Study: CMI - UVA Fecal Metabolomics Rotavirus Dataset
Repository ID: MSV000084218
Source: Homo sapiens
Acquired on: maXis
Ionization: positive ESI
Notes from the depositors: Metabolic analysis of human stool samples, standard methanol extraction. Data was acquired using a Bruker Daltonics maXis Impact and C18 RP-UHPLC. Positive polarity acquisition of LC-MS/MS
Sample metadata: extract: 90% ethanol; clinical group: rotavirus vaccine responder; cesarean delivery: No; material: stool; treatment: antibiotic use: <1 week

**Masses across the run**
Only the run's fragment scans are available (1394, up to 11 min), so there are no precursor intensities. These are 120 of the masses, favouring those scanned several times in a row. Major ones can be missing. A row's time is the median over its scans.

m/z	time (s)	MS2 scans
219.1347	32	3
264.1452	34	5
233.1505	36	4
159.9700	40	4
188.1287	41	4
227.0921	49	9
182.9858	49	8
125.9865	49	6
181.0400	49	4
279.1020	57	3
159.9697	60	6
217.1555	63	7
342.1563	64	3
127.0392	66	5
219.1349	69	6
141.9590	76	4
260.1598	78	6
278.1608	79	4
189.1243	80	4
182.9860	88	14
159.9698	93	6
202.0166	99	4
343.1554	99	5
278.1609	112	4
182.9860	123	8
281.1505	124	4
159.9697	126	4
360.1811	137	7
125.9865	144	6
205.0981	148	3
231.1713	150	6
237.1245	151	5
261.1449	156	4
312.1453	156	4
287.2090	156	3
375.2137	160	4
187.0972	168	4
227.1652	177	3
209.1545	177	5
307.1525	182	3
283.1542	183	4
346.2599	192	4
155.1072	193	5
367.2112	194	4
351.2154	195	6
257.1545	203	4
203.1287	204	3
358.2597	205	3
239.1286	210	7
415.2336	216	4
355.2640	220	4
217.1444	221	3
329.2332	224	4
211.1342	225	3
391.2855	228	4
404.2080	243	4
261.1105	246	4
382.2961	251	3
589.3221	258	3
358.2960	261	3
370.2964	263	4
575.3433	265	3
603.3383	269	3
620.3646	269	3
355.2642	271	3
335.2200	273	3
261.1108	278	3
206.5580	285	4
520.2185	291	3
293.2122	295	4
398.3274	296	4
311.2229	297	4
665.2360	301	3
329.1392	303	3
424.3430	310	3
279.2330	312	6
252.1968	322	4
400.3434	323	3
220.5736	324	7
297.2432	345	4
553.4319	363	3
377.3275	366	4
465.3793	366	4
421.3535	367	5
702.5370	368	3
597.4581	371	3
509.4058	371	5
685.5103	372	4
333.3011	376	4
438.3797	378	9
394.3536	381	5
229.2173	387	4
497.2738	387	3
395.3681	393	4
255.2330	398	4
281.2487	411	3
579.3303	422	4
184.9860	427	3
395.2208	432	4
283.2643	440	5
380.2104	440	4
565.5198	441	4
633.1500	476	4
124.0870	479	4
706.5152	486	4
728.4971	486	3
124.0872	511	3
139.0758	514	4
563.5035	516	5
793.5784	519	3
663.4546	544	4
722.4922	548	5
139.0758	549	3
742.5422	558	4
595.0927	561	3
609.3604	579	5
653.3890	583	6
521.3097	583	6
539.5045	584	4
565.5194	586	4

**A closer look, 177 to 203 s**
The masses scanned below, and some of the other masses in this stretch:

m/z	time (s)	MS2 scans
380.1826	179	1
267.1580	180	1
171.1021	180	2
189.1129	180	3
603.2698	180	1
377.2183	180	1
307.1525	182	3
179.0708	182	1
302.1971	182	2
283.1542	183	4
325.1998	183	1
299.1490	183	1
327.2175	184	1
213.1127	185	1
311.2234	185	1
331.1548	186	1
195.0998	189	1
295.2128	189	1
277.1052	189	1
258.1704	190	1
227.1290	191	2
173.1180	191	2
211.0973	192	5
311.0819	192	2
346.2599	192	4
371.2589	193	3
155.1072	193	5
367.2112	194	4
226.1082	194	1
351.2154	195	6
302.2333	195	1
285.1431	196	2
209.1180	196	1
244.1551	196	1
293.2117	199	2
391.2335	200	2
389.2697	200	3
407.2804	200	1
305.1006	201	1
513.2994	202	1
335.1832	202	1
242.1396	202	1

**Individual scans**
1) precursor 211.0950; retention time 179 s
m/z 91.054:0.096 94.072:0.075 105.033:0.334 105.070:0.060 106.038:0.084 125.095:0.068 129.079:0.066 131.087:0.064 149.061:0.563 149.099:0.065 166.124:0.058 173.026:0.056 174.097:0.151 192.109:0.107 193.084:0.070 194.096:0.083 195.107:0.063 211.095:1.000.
Tentative composition C9H16NaO4+. A better scan would help confirm this.

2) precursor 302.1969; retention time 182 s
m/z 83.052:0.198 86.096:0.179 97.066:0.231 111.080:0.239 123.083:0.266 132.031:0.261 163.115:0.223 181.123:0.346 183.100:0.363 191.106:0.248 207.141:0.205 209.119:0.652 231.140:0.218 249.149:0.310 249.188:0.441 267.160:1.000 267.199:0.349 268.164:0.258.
Composition C15H28NO5+; not identified further. A better scan would help confirm this.

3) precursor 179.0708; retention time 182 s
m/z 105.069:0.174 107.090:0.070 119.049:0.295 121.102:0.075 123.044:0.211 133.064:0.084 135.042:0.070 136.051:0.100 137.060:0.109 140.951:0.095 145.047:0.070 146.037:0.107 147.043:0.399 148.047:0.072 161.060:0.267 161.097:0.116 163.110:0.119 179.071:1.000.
Composition C10H11O3+; not identified further.

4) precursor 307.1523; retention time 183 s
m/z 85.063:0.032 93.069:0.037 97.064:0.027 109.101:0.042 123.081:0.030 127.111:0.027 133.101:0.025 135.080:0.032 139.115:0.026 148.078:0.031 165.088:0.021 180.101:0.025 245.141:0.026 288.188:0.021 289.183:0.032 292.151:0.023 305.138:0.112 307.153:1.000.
Tentative composition C15H24NaO5+.

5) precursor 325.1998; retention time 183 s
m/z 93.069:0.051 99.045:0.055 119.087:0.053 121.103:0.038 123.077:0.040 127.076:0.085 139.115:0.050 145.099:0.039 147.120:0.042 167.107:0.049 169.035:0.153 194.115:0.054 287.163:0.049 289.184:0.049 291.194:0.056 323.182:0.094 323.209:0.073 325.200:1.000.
By mass alone: 127.076 C7H11O2+, 99.045 C5H7O2+.

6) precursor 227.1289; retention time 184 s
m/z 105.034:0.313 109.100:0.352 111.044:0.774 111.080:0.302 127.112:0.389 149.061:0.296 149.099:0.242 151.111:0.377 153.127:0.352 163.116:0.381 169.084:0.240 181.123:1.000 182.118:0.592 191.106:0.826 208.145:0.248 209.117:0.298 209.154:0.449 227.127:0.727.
Composition C12H19O4+; not identified further. (p = 0.99).
Peak formulas, by exact mass: 105.034 = C7H5O+; 111.044 = C6H7O2+; 111.080 = C7H11O+; 127.112 = C8H15O+; 153.127 = C10H17O+ (loss of C2H2O3); 181.123 = C11H17O2+ (loss of CH2O2); 191.106 = C12H15O2+ (loss of 2 H2O); 209.117 = C12H17O3+ (loss of H2O); 227.127 = C12H19O4+ precursor

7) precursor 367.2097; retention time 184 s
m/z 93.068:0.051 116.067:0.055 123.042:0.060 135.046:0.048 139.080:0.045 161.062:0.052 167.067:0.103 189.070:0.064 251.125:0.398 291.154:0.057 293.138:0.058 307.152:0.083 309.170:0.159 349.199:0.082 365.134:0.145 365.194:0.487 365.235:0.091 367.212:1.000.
Tentative composition C18H32NaO6+. A better scan would help confirm this.

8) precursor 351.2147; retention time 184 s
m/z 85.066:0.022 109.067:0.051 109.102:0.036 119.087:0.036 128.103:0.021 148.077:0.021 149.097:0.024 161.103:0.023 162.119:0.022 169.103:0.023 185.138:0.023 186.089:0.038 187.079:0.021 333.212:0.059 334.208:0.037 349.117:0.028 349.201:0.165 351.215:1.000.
Tentative composition C18H32NaO5+. This ion alone may not settle the call.

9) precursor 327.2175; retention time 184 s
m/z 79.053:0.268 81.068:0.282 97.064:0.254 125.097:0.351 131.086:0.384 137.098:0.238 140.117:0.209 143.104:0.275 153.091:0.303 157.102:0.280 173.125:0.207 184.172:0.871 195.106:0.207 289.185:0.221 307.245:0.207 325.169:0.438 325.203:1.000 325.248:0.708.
Tentative composition C18H31O5+. Much of the strong signal is not assigned to this ion.

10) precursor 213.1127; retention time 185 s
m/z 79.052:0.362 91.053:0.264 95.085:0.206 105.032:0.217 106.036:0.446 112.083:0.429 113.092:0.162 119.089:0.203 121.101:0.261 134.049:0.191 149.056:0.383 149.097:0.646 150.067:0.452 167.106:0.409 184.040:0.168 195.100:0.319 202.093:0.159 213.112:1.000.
Composition C11H17O4+; not identified further. Much of the strong signal is not assigned to this ion.

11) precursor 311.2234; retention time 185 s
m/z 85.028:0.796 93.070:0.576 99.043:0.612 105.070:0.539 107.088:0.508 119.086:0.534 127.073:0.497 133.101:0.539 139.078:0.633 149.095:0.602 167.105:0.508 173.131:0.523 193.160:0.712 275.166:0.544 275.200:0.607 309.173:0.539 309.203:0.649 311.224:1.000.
Tentative composition C18H31O4+.

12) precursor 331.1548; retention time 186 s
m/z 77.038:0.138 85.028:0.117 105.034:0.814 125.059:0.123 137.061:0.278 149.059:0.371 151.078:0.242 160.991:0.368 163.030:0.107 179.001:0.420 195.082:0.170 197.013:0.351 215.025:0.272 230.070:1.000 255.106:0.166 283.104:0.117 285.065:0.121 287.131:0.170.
C19H23O5+; most likely C19H22O5 as [M+H]+. No structure assigned. Much of the strong signal is not assigned to this ion.

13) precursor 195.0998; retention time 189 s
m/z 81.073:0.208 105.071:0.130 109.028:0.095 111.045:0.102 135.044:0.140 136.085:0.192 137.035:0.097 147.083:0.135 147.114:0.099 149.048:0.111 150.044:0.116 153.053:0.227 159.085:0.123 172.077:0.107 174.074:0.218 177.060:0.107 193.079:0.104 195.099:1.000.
Composition C9H16NaO3+; not identified further. This ion alone may not settle the call.

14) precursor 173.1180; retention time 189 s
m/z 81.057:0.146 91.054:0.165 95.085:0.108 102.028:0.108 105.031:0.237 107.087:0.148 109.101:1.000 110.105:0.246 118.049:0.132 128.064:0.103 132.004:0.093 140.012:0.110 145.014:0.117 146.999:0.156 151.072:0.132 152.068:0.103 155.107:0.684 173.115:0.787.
Neutral losses: H2O to 155.107, CH2O2 + H2O to 109.101. By mass alone: 95.085 C7H11+.

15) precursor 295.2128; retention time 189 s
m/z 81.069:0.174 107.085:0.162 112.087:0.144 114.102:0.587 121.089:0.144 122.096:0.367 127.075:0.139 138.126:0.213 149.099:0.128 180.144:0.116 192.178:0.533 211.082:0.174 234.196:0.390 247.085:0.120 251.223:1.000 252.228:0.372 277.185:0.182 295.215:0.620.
Neutral losses: CO2 to 251.223. By mass alone: 122.096 C8H12N+, 112.087 C5H10N3+, 107.085 C8H11+.

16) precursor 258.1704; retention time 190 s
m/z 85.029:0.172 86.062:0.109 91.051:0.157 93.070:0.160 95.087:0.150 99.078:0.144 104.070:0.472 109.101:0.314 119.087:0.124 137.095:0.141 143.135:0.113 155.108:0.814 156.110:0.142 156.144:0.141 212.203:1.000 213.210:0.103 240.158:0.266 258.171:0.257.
Tentative composition C13H24NO4+. A better scan would help confirm this.

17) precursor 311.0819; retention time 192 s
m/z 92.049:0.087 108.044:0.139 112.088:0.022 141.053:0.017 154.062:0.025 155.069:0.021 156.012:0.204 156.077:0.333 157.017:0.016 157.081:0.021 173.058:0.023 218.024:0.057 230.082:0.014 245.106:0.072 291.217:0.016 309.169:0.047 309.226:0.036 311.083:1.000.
Likely Sulfadimethoxine, COc1cc(NS(=O)(=O)c2ccc(N)cc2)nc(OC)n1 (C12H14N4O4S, [M+H]+). (p = 0.78). Class: Benzene and substituted derivatives.
Peak formulas, by exact mass: 92.049 = C6H6N+; 108.044 = C6H6NO+; 112.088 = C5H10N3+; 154.062 = C6H8N3O2+; 156.012 = C6H6NO2S+; 156.077 = C6H10N3O2+; 218.024 = C6H8N3O4S+ (loss of C6H7N); 311.083 = C12H15N4O4S+ precursor
Possible structures for C12H14N4O4S [M+H]+ (probability): Sulfadimethoxine, COc1cc(NS(=O)(=O)c2ccc(N)cc2)nc(OC)n1, p=0.78; sulphamoprine, COc1cc(OC)nc(NS(=O)(=O)c2ccc(N)cc2)n1, p=0.09; Sulfadoxine, COc1ncnc(NS(=O)(=O)c2ccc(N)cc2)c1OC, p=0.05; not listed, p=0.08

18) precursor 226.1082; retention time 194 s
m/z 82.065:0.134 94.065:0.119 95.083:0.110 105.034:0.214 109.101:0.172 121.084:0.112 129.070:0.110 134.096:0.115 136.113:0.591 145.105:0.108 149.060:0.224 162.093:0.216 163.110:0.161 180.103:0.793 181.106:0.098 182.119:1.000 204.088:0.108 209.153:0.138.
Composition C11H16NO4+; not identified further. (p = 0.99).
Peak formulas, by exact mass: 82.065 = C5H8N+; 94.065 = C6H8N+; 105.034 = C7H5O+; 109.101 = C8H13+; 129.070 = C10H9+; 134.096 = C9H12N+ (loss of C2H4O4); 136.113 = C9H14N+ (loss of C2H2O4); 149.060 = C9H9O2+ (loss of C2H7NO2); 162.093 = C10H12NO+ (loss of CH2O2 + H2O); 180.103 = C10H14NO2+ (loss of CH2O2); 182.119 = C10H16NO2+ (loss of CO2)

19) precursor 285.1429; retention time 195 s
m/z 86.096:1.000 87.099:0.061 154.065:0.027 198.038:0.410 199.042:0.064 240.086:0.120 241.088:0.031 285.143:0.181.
Best structure, with high confidence: Promethazine, CC(CN1c2ccccc2Sc2ccccc21)N(C)C (C17H20N2S, [M+H]+). (p = 0.92). Class: Benzothiazines.
Peak formulas, by exact mass: 86.096 = C5H12N+; 198.038 = C12H8NS+ (loss of C5H13N); 240.086 = C15H14NS+ (loss of C2H7N); 285.143 = C17H21N2S+ precursor
Possible structures for C17H20N2S [M+H]+ (probability): Promethazine, CC(CN1c2ccccc2Sc2ccccc21)N(C)C, p=0.92; Isopromethazine, CC(CN(C)C)N1c2ccccc2Sc2ccccc21, p=0.03; not listed, p=0.05

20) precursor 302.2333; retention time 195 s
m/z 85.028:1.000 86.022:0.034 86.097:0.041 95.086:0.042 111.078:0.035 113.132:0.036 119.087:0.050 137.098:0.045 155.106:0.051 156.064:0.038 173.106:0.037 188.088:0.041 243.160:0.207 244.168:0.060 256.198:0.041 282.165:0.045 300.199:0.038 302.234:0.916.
Composition C16H32NO4+; not identified further. (p = 0.98). Class: Fatty Acyls.
Peak formulas, by exact mass: 85.028 = C4H5O2+; 86.097 = C5H12N+; 95.086 = C7H11+; 119.087 = C9H11+; 155.106 = C9H15O2+; 243.160 = C13H23O4+ (loss of C3H9N); 302.234 = C16H32NO4+ precursor

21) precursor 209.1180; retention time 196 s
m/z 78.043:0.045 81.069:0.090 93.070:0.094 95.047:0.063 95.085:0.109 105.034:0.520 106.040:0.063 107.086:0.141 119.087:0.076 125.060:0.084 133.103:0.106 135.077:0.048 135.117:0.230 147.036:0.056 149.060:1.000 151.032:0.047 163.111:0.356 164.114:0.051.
C12H17O3+; most likely C12H16O3 as [M+H]+. No structure assigned. A better scan would help confirm this. (p = 0.91).
Peak formulas, by exact mass: 93.070 = C7H9+; 105.034 = C7H5O+; 107.086 = C8H11+; 125.060 = C7H9O2+ (loss of C5H8O); 135.117 = C10H15+ (loss of C2H2O3); 149.060 = C9H9O2+ (loss of C3H8O)

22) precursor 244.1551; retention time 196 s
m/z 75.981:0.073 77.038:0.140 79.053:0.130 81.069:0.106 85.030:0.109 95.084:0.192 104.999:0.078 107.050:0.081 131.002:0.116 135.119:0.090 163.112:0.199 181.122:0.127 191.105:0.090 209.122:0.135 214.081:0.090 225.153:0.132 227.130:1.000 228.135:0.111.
Composition C12H22NO4+; not identified further.

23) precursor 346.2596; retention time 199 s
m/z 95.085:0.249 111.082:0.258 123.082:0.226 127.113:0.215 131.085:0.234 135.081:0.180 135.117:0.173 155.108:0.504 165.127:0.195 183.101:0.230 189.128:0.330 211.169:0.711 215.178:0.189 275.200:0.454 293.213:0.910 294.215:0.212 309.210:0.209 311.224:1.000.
Tentative composition C18H36NO5+. A better scan would help confirm this.

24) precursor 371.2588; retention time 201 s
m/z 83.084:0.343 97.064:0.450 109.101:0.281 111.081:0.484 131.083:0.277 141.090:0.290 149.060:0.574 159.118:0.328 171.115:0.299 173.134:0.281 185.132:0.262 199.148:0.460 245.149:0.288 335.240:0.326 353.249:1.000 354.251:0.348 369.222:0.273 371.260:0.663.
Composition C24H35O3+; not identified further. (p = 0.97).
Peak formulas, by exact mass: 97.064 = C6H9O+; 109.101 = C8H13+; 111.081 = C7H11O+; 149.060 = C9H9O2+; 173.134 = C13H17+; 199.148 = C15H19+; 353.249 = C24H33O2+ (loss of H2O)

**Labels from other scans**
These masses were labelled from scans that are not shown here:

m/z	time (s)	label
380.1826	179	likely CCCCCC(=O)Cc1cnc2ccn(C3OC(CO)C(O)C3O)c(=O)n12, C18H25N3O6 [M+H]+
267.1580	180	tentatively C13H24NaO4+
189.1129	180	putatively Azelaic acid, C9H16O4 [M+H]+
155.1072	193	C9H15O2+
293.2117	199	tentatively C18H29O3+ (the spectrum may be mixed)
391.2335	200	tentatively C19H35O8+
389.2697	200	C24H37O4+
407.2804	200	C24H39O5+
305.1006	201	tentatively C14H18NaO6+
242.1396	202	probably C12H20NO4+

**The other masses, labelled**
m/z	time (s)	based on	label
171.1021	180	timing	probably [M+H-H2O]+ of the molecule that gives 189.1129 (putatively Azelaic acid)
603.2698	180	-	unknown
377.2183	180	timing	probably [2M+H]+ of the molecule that gives 189.1129 (putatively Azelaic acid)
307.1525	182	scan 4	tentatively C15H24NaO5+
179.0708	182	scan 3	probably C10H11O3+
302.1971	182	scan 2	probably C15H28NO5+
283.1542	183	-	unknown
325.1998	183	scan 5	unknown
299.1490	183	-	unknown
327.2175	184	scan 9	tentatively C18H31O5+ (the spectrum may be mixed)
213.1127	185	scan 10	probably C11H17O4+ (the spectrum may be mixed)
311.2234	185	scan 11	tentatively C18H31O4+
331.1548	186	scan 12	probably C19H22O5 [M+H]+ (the spectrum may be mixed)
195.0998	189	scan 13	probably C9H16NaO3+
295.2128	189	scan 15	unknown
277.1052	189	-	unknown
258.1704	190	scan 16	tentatively C13H24NO4+
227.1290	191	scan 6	C12H19O4+
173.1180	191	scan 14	unknown
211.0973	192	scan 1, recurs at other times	tentatively C9H16NaO4+ (perhaps background, or a peak's tail)
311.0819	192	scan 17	likely Sulfadimethoxine, C12H14N4O4S [M+H]+, often an added standard
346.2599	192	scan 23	tentatively C18H36NO5+
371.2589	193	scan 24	C24H35O3+
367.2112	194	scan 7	tentatively C18H32NaO6+
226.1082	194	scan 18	C11H16NO4+
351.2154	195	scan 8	tentatively C18H32NaO5+
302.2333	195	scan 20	C16H32NO4+
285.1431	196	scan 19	Promethazine, C17H20N2S [M+H]+
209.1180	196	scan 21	probably C12H16O3 [M+H]+
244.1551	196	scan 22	probably C12H22NO4+
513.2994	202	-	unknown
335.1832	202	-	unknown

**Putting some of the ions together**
- At 180 s, 3 masses probably come from one molecule, putatively Azelaic acid (C9H16O4): 189.1129 [M+H]+, 171.1021 [M+H-H2O]+ and 377.2183 [2M+H]+.